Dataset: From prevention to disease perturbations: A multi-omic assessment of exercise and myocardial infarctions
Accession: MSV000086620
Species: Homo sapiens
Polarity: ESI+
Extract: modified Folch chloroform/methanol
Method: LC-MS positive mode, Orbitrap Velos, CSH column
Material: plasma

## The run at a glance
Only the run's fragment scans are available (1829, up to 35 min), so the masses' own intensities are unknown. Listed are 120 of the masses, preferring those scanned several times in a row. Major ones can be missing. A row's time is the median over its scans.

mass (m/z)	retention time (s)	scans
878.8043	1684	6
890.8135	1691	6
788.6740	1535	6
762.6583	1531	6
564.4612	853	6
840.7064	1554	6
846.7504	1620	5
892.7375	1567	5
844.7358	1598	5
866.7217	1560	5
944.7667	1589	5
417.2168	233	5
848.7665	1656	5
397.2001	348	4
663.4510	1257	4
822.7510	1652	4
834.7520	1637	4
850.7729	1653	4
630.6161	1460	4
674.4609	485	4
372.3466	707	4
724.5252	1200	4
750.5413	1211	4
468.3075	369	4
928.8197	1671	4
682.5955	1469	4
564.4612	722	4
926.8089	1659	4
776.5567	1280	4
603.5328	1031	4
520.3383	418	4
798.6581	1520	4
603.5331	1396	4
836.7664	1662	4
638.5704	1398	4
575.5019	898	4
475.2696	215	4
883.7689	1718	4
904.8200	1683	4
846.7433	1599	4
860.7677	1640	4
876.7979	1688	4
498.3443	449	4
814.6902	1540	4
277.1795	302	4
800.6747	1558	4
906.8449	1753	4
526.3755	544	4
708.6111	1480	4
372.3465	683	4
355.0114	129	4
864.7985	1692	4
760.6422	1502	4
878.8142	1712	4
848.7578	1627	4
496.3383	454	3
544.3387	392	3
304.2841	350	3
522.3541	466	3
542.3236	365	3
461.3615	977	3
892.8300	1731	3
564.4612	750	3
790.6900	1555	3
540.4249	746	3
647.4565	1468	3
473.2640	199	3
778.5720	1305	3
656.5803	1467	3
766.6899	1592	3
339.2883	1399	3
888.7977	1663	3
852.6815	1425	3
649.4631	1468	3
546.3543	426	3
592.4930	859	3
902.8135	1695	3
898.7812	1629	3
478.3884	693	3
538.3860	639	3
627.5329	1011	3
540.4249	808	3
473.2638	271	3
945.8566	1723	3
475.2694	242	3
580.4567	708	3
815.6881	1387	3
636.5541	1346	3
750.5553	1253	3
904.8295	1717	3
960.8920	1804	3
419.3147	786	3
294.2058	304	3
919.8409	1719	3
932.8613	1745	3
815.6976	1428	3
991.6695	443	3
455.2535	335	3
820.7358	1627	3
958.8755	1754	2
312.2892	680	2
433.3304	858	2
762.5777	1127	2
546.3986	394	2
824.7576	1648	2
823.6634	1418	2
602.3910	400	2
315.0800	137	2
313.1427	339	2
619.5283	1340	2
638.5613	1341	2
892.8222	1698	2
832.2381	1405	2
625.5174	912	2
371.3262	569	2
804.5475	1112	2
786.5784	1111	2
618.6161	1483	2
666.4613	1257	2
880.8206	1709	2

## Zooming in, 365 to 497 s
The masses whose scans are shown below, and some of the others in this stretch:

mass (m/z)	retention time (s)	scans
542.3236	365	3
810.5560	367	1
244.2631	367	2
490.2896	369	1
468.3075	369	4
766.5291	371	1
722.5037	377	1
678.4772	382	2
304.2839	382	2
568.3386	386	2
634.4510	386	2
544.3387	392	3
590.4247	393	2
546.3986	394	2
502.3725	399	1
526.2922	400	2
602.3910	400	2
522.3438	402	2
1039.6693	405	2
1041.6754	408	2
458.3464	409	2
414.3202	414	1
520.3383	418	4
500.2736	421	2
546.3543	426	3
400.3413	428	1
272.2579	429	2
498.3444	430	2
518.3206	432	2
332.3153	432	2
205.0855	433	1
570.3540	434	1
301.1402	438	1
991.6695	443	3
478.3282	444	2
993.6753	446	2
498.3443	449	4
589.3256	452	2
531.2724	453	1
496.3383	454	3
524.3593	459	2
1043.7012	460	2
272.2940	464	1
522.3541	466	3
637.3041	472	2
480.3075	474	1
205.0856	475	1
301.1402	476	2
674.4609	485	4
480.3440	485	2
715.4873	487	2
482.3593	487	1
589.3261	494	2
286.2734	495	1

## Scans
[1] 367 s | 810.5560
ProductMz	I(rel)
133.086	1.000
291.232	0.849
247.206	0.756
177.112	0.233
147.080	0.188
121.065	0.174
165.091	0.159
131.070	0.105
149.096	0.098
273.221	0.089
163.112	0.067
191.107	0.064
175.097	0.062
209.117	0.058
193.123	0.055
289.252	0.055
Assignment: Tentatively CCCCCCCCCc1ccc(OCCOCCOCCOCCOCCOCCOCCOCCOCCOCCOCCOCCOCCO)cc1 or a related isomer (C41H76O14, [M+NH4]+).
Peak assignments:
  m/z 121.065 C8H9O+
  m/z 131.070 C6H11O3+
  m/z 133.086 C6H13O3+
  m/z 147.080 C10H11O+
  m/z 149.096 C10H13O+
  m/z 163.112 C11H15O+
  m/z 165.091 C10H13O2+
  m/z 175.097 C8H15O4+
  m/z 177.112 C8H17O4+
  m/z 191.107 C12H15O2+
  m/z 193.123 C12H17O2+
  m/z 209.117 C12H17O3+
  m/z 247.206 C17H27O+
  m/z 273.221 C19H29O+
  m/z 289.252 C20H33O+
  m/z 291.232 C19H31O2+
Chance of each structure for C41H76O14 [M+NH4]+:
  CCCCCCCCCc1ccc(OCCOCCOCCOCCOCCOCCOCCOCCOCCOCCOCCOCCOCCO)cc1 0.38
  CCC(C)CCC(CC)c1ccc(OCCOCCOCCOCCOCCOCCOCCOCCOCCOCCOCCOCCOCCO)cc1 0.06
  CCCCCCC(C)(C)c1ccc(OCCOCCOCCOCCOCCOCCOCCOCCOCCOCCOCCOCCOCCO)cc1 0.05
  CCCCCC(C)(CC)c1ccc(OCCOCCOCCOCCOCCOCCOCCOCCOCCOCCOCCOCCOCCO)cc1 0.04
  something else 0.47

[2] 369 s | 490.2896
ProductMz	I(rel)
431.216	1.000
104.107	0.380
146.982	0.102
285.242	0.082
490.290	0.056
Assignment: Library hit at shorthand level: LPC 14:0 | C22H46NO7P | [M+Na]+.
Peak assignments:
  m/z 104.107 C5H14NO+
  m/z 146.982 C2H5NaO4P+
  m/z 285.242 C17H33O3+
  m/z 431.216 C19H37NaO7P+ (C3H9N lost)
  m/z 490.290 C22H46NNaO7P+ precursor

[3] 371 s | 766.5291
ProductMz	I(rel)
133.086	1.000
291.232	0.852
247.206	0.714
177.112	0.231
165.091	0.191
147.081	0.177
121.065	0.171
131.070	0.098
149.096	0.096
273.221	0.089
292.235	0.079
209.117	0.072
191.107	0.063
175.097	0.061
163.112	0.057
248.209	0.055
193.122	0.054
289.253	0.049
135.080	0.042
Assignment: Tentatively CCCCCCCCCc1ccc(OCCOCCOCCOCCOCCOCCOCCOCCOCCOCCOCCOCCO)cc1 or a related isomer (C39H72O13, [M+NH4]+).
Peak assignments:
  m/z 121.065 C8H9O+
  m/z 131.070 C6H11O3+
  m/z 133.086 C6H13O3+
  m/z 135.080 C9H11O+
  m/z 147.081 C10H11O+
  m/z 149.096 C10H13O+
  m/z 163.112 C11H15O+
  m/z 165.091 C10H13O2+
  m/z 175.097 C8H15O4+
  m/z 177.112 C8H17O4+
  m/z 191.107 C12H15O2+
  m/z 193.122 C12H17O2+
  m/z 209.117 C12H17O3+
  m/z 247.206 C17H27O+
  m/z 273.221 C19H29O+
  m/z 289.253 C20H33O+
  m/z 291.232 C19H31O2+
Chance of each structure for C39H72O13 [M+NH4]+:
  CCCCCCCCCc1ccc(OCCOCCOCCOCCOCCOCCOCCOCCOCCOCCOCCOCCO)cc1 0.36
  CCC(C)CCC(CC)c1ccc(OCCOCCOCCOCCOCCOCCOCCOCCOCCOCCOCCOCCO)cc1 0.04
  CCCCCCC(C)(C)c1ccc(OCCOCCOCCOCCOCCOCCOCCOCCOCCOCCOCCOCCO)cc1 0.03
  something else 0.57

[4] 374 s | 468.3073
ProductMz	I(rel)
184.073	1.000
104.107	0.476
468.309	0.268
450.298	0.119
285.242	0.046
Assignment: Appears at about the same time as scan 2, and together they fit one molecule, C22H46NO7P, as [M+Na]+ there and [M+H]+ here. Level 3: LPC 14:0 | C22H46NO7P | [M+H]+.
Peak assignments:
  m/z 104.107 C5H14NO+
  m/z 184.073 C5H15NO4P+
  m/z 285.242 C17H33O3+
  m/z 450.298 C22H45NO6P+ (H2O lost)
  m/z 468.309 C22H47NO7P+ precursor

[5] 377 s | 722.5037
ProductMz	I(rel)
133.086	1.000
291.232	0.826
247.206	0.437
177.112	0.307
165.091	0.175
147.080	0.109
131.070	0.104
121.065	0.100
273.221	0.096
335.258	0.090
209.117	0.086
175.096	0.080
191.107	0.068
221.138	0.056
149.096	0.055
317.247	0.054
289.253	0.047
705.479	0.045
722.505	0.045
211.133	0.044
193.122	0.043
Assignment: Tentatively CCCCCCCCCc1ccc(OCCOCCOCCOCCOCCOCCOCCOCCOCCOCCOCCO)cc1 or a related isomer (C37H68O12, [M+NH4]+).
Peak assignments:
  m/z 121.065 C8H9O+
  m/z 131.070 C6H11O3+
  m/z 133.086 C6H13O3+
  m/z 147.080 C10H11O+
  m/z 149.096 C10H13O+
  m/z 165.091 C10H13O2+
  m/z 175.096 C8H15O4+
  m/z 177.112 C8H17O4+
  m/z 191.107 C12H15O2+
  m/z 193.122 C12H17O2+
  m/z 209.117 C12H17O3+
  m/z 211.133 C12H19O3+
  m/z 221.138 C10H21O5+
  m/z 247.206 C17H27O+
  m/z 273.221 C19H29O+
  m/z 289.253 C20H33O+
  m/z 291.232 C19H31O2+
  m/z 317.247 C21H33O2+
  m/z 335.258 C21H35O3+
  m/z 705.479 C37H69O12+ (NH3 lost)
  m/z 722.505 C37H72NO12+ precursor
Chance of each structure for C37H68O12 [M+NH4]+:
  CCCCCCCCCc1ccc(OCCOCCOCCOCCOCCOCCOCCOCCOCCOCCOCCO)cc1 0.39
  CCCCCCC(C)(C)c1ccc(OCCOCCOCCOCCOCCOCCOCCOCCOCCOCCOCCO)cc1 0.05
  CCC(C)CCC(CC)c1ccc(OCCOCCOCCOCCOCCOCCOCCOCCOCCOCCOCCO)cc1 0.05
  CCCCCC(C)(CC)c1ccc(OCCOCCOCCOCCOCCOCCOCCOCCOCCOCCOCCO)cc1 0.04
  something else 0.47

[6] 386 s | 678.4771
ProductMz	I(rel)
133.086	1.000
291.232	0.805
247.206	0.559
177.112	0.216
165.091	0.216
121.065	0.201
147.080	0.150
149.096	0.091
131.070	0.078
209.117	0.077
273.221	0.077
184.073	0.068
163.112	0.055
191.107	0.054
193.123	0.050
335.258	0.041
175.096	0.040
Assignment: Tentatively CCCCCCCCCc1ccc(OCCOCCOCCOCCOCCOCCOCCOCCOCCOCCO)cc1 or a related isomer (C35H64O11, [M+NH4]+).
Peak assignments:
  m/z 121.065 C8H9O+
  m/z 131.070 C6H11O3+
  m/z 133.086 C6H13O3+
  m/z 147.080 C10H11O+
  m/z 149.096 C10H13O+
  m/z 163.112 C11H15O+
  m/z 165.091 C10H13O2+
  m/z 175.096 C8H15O4+
  m/z 177.112 C8H17O4+
  m/z 191.107 C12H15O2+
  m/z 193.123 C12H17O2+
  m/z 209.117 C12H17O3+
  m/z 247.206 C17H27O+
  m/z 273.221 C19H29O+
  m/z 291.232 C19H31O2+
  m/z 335.258 C21H35O3+
Chance of each structure for C35H64O11 [M+NH4]+:
  CCCCCCCCCc1ccc(OCCOCCOCCOCCOCCOCCOCCOCCOCCOCCO)cc1 0.34
  CC(C)CC(C)CC(C)c1ccc(OCCOCCOCCOCCOCCOCCOCCOCCOCCOCCO)cc1 0.06
  CCC(C)CCC(CC)c1ccc(OCCOCCOCCOCCOCCOCCOCCOCCOCCOCCO)cc1 0.06
  CCCCCCC(C)(C)c1ccc(OCCOCCOCCOCCOCCOCCOCCOCCOCCOCCO)cc1 0.04
  CC(C)CCCCCCc1ccc(OCCOCCOCCOCCOCCOCCOCCOCCOCCOCCO)cc1 0.03
  something else 0.47

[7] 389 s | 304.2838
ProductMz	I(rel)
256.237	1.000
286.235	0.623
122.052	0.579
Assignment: Ion formula probably C17H38NO3+. This scan alone may not settle the call. Much of the strong signal is not assigned to this ion.

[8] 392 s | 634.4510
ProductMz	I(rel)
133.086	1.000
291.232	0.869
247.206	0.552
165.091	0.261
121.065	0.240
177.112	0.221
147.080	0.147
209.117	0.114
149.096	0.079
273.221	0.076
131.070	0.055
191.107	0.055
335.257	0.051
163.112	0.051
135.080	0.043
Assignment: Tentatively Nonoxynol-9, CCCCCCCCCc1ccc(OCCOCCOCCOCCOCCOCCOCCOCCOCCO)cc1 (C33H60O10, [M+NH4]+). Class: Phenol ethers.
Peak assignments:
  m/z 121.065 C8H9O+
  m/z 131.070 C6H11O3+
  m/z 133.086 C6H13O3+
  m/z 135.080 C9H11O+
  m/z 147.080 C10H11O+
  m/z 149.096 C10H13O+
  m/z 163.112 C11H15O+
  m/z 165.091 C10H13O2+
  m/z 177.112 C8H17O4+
  m/z 191.107 C12H15O2+
  m/z 209.117 C12H17O3+
  m/z 247.206 C17H27O+
  m/z 273.221 C19H29O+
  m/z 291.232 C19H31O2+
  m/z 335.257 C21H35O3+
Chance of each structure for C33H60O10 [M+NH4]+:
  Nonoxynol-9, CCCCCCCCCc1ccc(OCCOCCOCCOCCOCCOCCOCCOCCOCCO)cc1 0.52
  CCC(C)CCC(CC)c1ccc(OCCOCCOCCOCCOCCOCCOCCOCCOCCO)cc1 0.07
  CCC(C)CC(C)(CC)c1ccc(OCCOCCOCCOCCOCCOCCOCCOCCOCCO)cc1 0.06
  CCCCCCC(C)(C)c1ccc(OCCOCCOCCOCCOCCOCCOCCOCCOCCO)cc1 0.05
  something else 0.30

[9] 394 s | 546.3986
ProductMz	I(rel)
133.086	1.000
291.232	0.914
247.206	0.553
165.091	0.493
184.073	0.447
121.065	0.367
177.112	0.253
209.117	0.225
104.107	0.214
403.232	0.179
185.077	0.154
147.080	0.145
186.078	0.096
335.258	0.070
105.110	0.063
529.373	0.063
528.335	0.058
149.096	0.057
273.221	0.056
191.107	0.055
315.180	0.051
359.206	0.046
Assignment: Ranked ion formulas (unconfirmed): C29H56NO8+ 0.83. Assuming C29H56NO8+: peaks explained: 529.373 C29H53O8+, 403.232 C20H35O8+, 359.206 C18H31O7+, 315.180 C16H27O6+, 291.232 C19H31O2+, 273.221 C19H29O+, 247.206 C17H27O+, 209.117 C12H17O3+, 191.107 C12H15O2+, 165.091 C10H13O2+, 149.096 C10H13O+, 147.080 C10H11O+, 121.065 C8H9O+. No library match.

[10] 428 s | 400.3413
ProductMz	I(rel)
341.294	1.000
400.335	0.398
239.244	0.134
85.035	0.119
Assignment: The ion is C23H46NO4+.

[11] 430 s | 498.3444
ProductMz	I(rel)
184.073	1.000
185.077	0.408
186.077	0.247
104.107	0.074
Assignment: Ion formula probably C24H51NO7P+. What was isolated is the M+2 isotope of that ion.

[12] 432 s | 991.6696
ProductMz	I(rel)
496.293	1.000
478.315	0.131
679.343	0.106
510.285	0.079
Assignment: Ion formula probably C48H101N2O14P2+. This scan alone may not settle the call.
Peak assignments:
  m/z 478.315 C27H44NO6+
  m/z 496.293 C23H48NO6P2+
  m/z 510.285 C30H40NO6+

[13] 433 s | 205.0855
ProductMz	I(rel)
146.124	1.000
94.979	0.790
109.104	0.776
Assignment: Ion formula probably C12H13O3+. This scan alone may not settle the call.

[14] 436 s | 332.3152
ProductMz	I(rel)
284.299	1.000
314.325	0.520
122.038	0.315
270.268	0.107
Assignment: Ion formula probably C19H42NO3+. This scan alone may not settle the call.

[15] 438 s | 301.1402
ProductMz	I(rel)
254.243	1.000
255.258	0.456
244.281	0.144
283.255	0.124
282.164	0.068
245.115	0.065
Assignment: The ion is C16H22NaO4+. This scan alone may not settle the call.

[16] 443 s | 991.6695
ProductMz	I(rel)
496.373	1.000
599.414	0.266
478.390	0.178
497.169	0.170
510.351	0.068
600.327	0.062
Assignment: The ion is C48H101N2O14P2+. This scan alone may not settle the call.
Peak assignments:
  m/z 478.390 C29H52NO4+
  m/z 600.327 C23H56NO12P2+

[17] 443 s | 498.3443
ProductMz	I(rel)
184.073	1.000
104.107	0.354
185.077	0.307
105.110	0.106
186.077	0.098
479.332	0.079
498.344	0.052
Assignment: Ion formula probably C24H51NO7P+. Class: Glycerophospholipids. What was isolated is the M+2 isotope of that ion.

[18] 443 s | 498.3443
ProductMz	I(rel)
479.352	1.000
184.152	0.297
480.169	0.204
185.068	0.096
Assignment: Ion formula probably C24H51NO7P+. What was isolated is the M+2 isotope of that ion.

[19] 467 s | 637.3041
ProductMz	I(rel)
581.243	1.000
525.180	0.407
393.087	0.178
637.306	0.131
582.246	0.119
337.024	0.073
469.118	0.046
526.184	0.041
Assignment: Ion formula probably C33H51O8P2+.
Peak assignments:
  m/z 337.024 C11H15O8P2+
  m/z 393.087 C15H23O8P2+
  m/z 469.118 C21H27O8P2+
  m/z 525.180 C25H35O8P2+
  m/z 581.243 C29H43O8P2+ (C4H8 lost)
  m/z 637.306 C33H51O8P2+ precursor
Chance of each structure for C33H50O8P2 [M+H]+:
  CC(C)(C)c1ccc(OP2(=O)OCC3(CO2)COP(=O)(Oc2ccc(C(C)(C)C)cc2C(C)(C)C)OC3)c(C(C)(C)C)c1 0.47
  something else 0.53

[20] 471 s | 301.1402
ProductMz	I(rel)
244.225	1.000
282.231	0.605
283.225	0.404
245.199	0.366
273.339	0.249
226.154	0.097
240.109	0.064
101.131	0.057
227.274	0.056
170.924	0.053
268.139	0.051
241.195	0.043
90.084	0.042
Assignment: Ion formula probably C16H22NaO4+. This ion alone may not settle the call.

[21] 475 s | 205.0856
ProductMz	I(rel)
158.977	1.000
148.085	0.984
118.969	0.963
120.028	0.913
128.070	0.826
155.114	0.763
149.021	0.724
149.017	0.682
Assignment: The ion is C12H13O3+. This scan alone may not settle the call.

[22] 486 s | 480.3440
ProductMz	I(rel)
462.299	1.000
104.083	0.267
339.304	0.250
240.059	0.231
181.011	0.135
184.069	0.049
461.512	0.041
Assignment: Ion formula probably C24H51NO6P+. This scan alone may not settle the call.

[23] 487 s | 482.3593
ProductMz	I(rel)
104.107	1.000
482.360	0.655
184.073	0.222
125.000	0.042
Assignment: Likely the lipid LPC O-16:0 (C24H52NO6P, [M+H]+).
Peak assignments:
  m/z 104.107 C5H14NO+
  m/z 125.000 C2H6O4P+
  m/z 184.073 C5H15NO4P+
  m/z 482.360 C24H53NO6P+ precursor

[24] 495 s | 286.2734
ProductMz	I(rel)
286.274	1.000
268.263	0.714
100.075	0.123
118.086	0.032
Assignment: Ion C17H36NO2+, likely [M+H]+ of C17H35NO2; structure open.
Peak assignments:
  m/z 100.075 C5H10NO+
  m/z 118.086 C5H12NO2+
  m/z 268.263 C17H34NO+ (H2O lost)
  m/z 286.274 C17H36NO2+ precursor

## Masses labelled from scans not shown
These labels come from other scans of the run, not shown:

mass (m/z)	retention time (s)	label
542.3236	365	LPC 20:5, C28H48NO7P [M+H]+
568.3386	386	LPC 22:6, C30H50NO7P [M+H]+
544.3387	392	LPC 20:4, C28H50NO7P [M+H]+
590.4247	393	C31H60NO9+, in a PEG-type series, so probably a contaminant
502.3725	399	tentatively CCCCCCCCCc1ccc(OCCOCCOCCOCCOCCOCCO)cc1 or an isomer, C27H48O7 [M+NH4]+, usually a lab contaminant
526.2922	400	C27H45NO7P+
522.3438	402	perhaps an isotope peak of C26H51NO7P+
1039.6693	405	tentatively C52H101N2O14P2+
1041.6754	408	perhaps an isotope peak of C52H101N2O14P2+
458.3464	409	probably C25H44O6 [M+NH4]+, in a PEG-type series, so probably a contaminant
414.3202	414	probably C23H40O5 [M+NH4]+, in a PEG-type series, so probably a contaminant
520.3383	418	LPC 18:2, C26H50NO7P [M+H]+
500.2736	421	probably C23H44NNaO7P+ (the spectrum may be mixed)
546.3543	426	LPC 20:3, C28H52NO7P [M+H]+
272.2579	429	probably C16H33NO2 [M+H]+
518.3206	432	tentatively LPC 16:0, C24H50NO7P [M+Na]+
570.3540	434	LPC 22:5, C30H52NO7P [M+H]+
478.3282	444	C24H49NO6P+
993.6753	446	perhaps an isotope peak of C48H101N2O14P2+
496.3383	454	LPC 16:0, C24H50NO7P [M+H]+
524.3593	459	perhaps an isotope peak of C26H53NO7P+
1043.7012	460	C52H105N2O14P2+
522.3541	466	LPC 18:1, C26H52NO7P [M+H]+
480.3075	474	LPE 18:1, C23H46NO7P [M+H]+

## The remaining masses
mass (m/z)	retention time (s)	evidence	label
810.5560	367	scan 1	tentatively CCCCCCCCCc1ccc(OCCOCCOCCOCCOCCOCCOCCOCCOCCOCCOCCOCCOCCO)cc1 or an isomer, C41H76O14 [M+NH4]+, usually a lab contaminant
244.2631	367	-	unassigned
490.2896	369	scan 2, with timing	probably [M+Na]+ of the molecule that gives 468.3075 (LPC 14:0)
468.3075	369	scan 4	LPC 14:0, C22H46NO7P [M+H]+
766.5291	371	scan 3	tentatively CCCCCCCCCc1ccc(OCCOCCOCCOCCOCCOCCOCCOCCOCCOCCOCCOCCO)cc1 or an isomer, C39H72O13 [M+NH4]+, usually a lab contaminant
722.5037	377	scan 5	tentatively CCCCCCCCCc1ccc(OCCOCCOCCOCCOCCOCCOCCOCCOCCOCCOCCO)cc1 or an isomer, C37H68O12 [M+NH4]+, usually a lab contaminant
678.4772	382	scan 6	tentatively CCCCCCCCCc1ccc(OCCOCCOCCOCCOCCOCCOCCOCCOCCOCCO)cc1 or an isomer, C35H64O11 [M+NH4]+, usually a lab contaminant
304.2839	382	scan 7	tentatively C17H38NO3+ (the spectrum may be mixed)
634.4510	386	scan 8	tentatively Nonoxynol-9, C33H60O10 [M+NH4]+, usually a lab contaminant
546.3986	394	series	likely an ethoxylated polymer, one of a series with steps of C2H4O
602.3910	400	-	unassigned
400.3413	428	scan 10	C23H46NO4+
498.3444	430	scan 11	perhaps an isotope peak of C24H51NO7P+
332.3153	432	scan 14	tentatively C19H42NO3+
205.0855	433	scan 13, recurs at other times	tentatively C12H13O3+ (perhaps background, or a peak's tail)
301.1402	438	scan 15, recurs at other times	probably C16H22NaO4+ (perhaps background, or a peak's tail)
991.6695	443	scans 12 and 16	tentatively C48H101N2O14P2+
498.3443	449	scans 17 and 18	perhaps an isotope peak of C24H51NO7P+
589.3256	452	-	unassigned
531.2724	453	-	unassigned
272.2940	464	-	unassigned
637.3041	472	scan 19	tentatively C33H51O8P2+
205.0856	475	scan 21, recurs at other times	probably C12H13O3+ (perhaps background, or a peak's tail)
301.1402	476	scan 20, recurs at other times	tentatively C16H22NaO4+ (perhaps background, or a peak's tail)
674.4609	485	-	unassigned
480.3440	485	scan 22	tentatively C24H51NO6P+
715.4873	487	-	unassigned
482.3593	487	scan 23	likely LPC O-16:0, C24H52NO6P [M+H]+
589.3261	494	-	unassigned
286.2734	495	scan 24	probably C17H35NO2 [M+H]+

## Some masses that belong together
- At 369 s, 2 masses probably come from one molecule, LPC 14:0 (C22H46NO7P): 468.3075 [M+H]+ and 490.2896 [M+Na]+.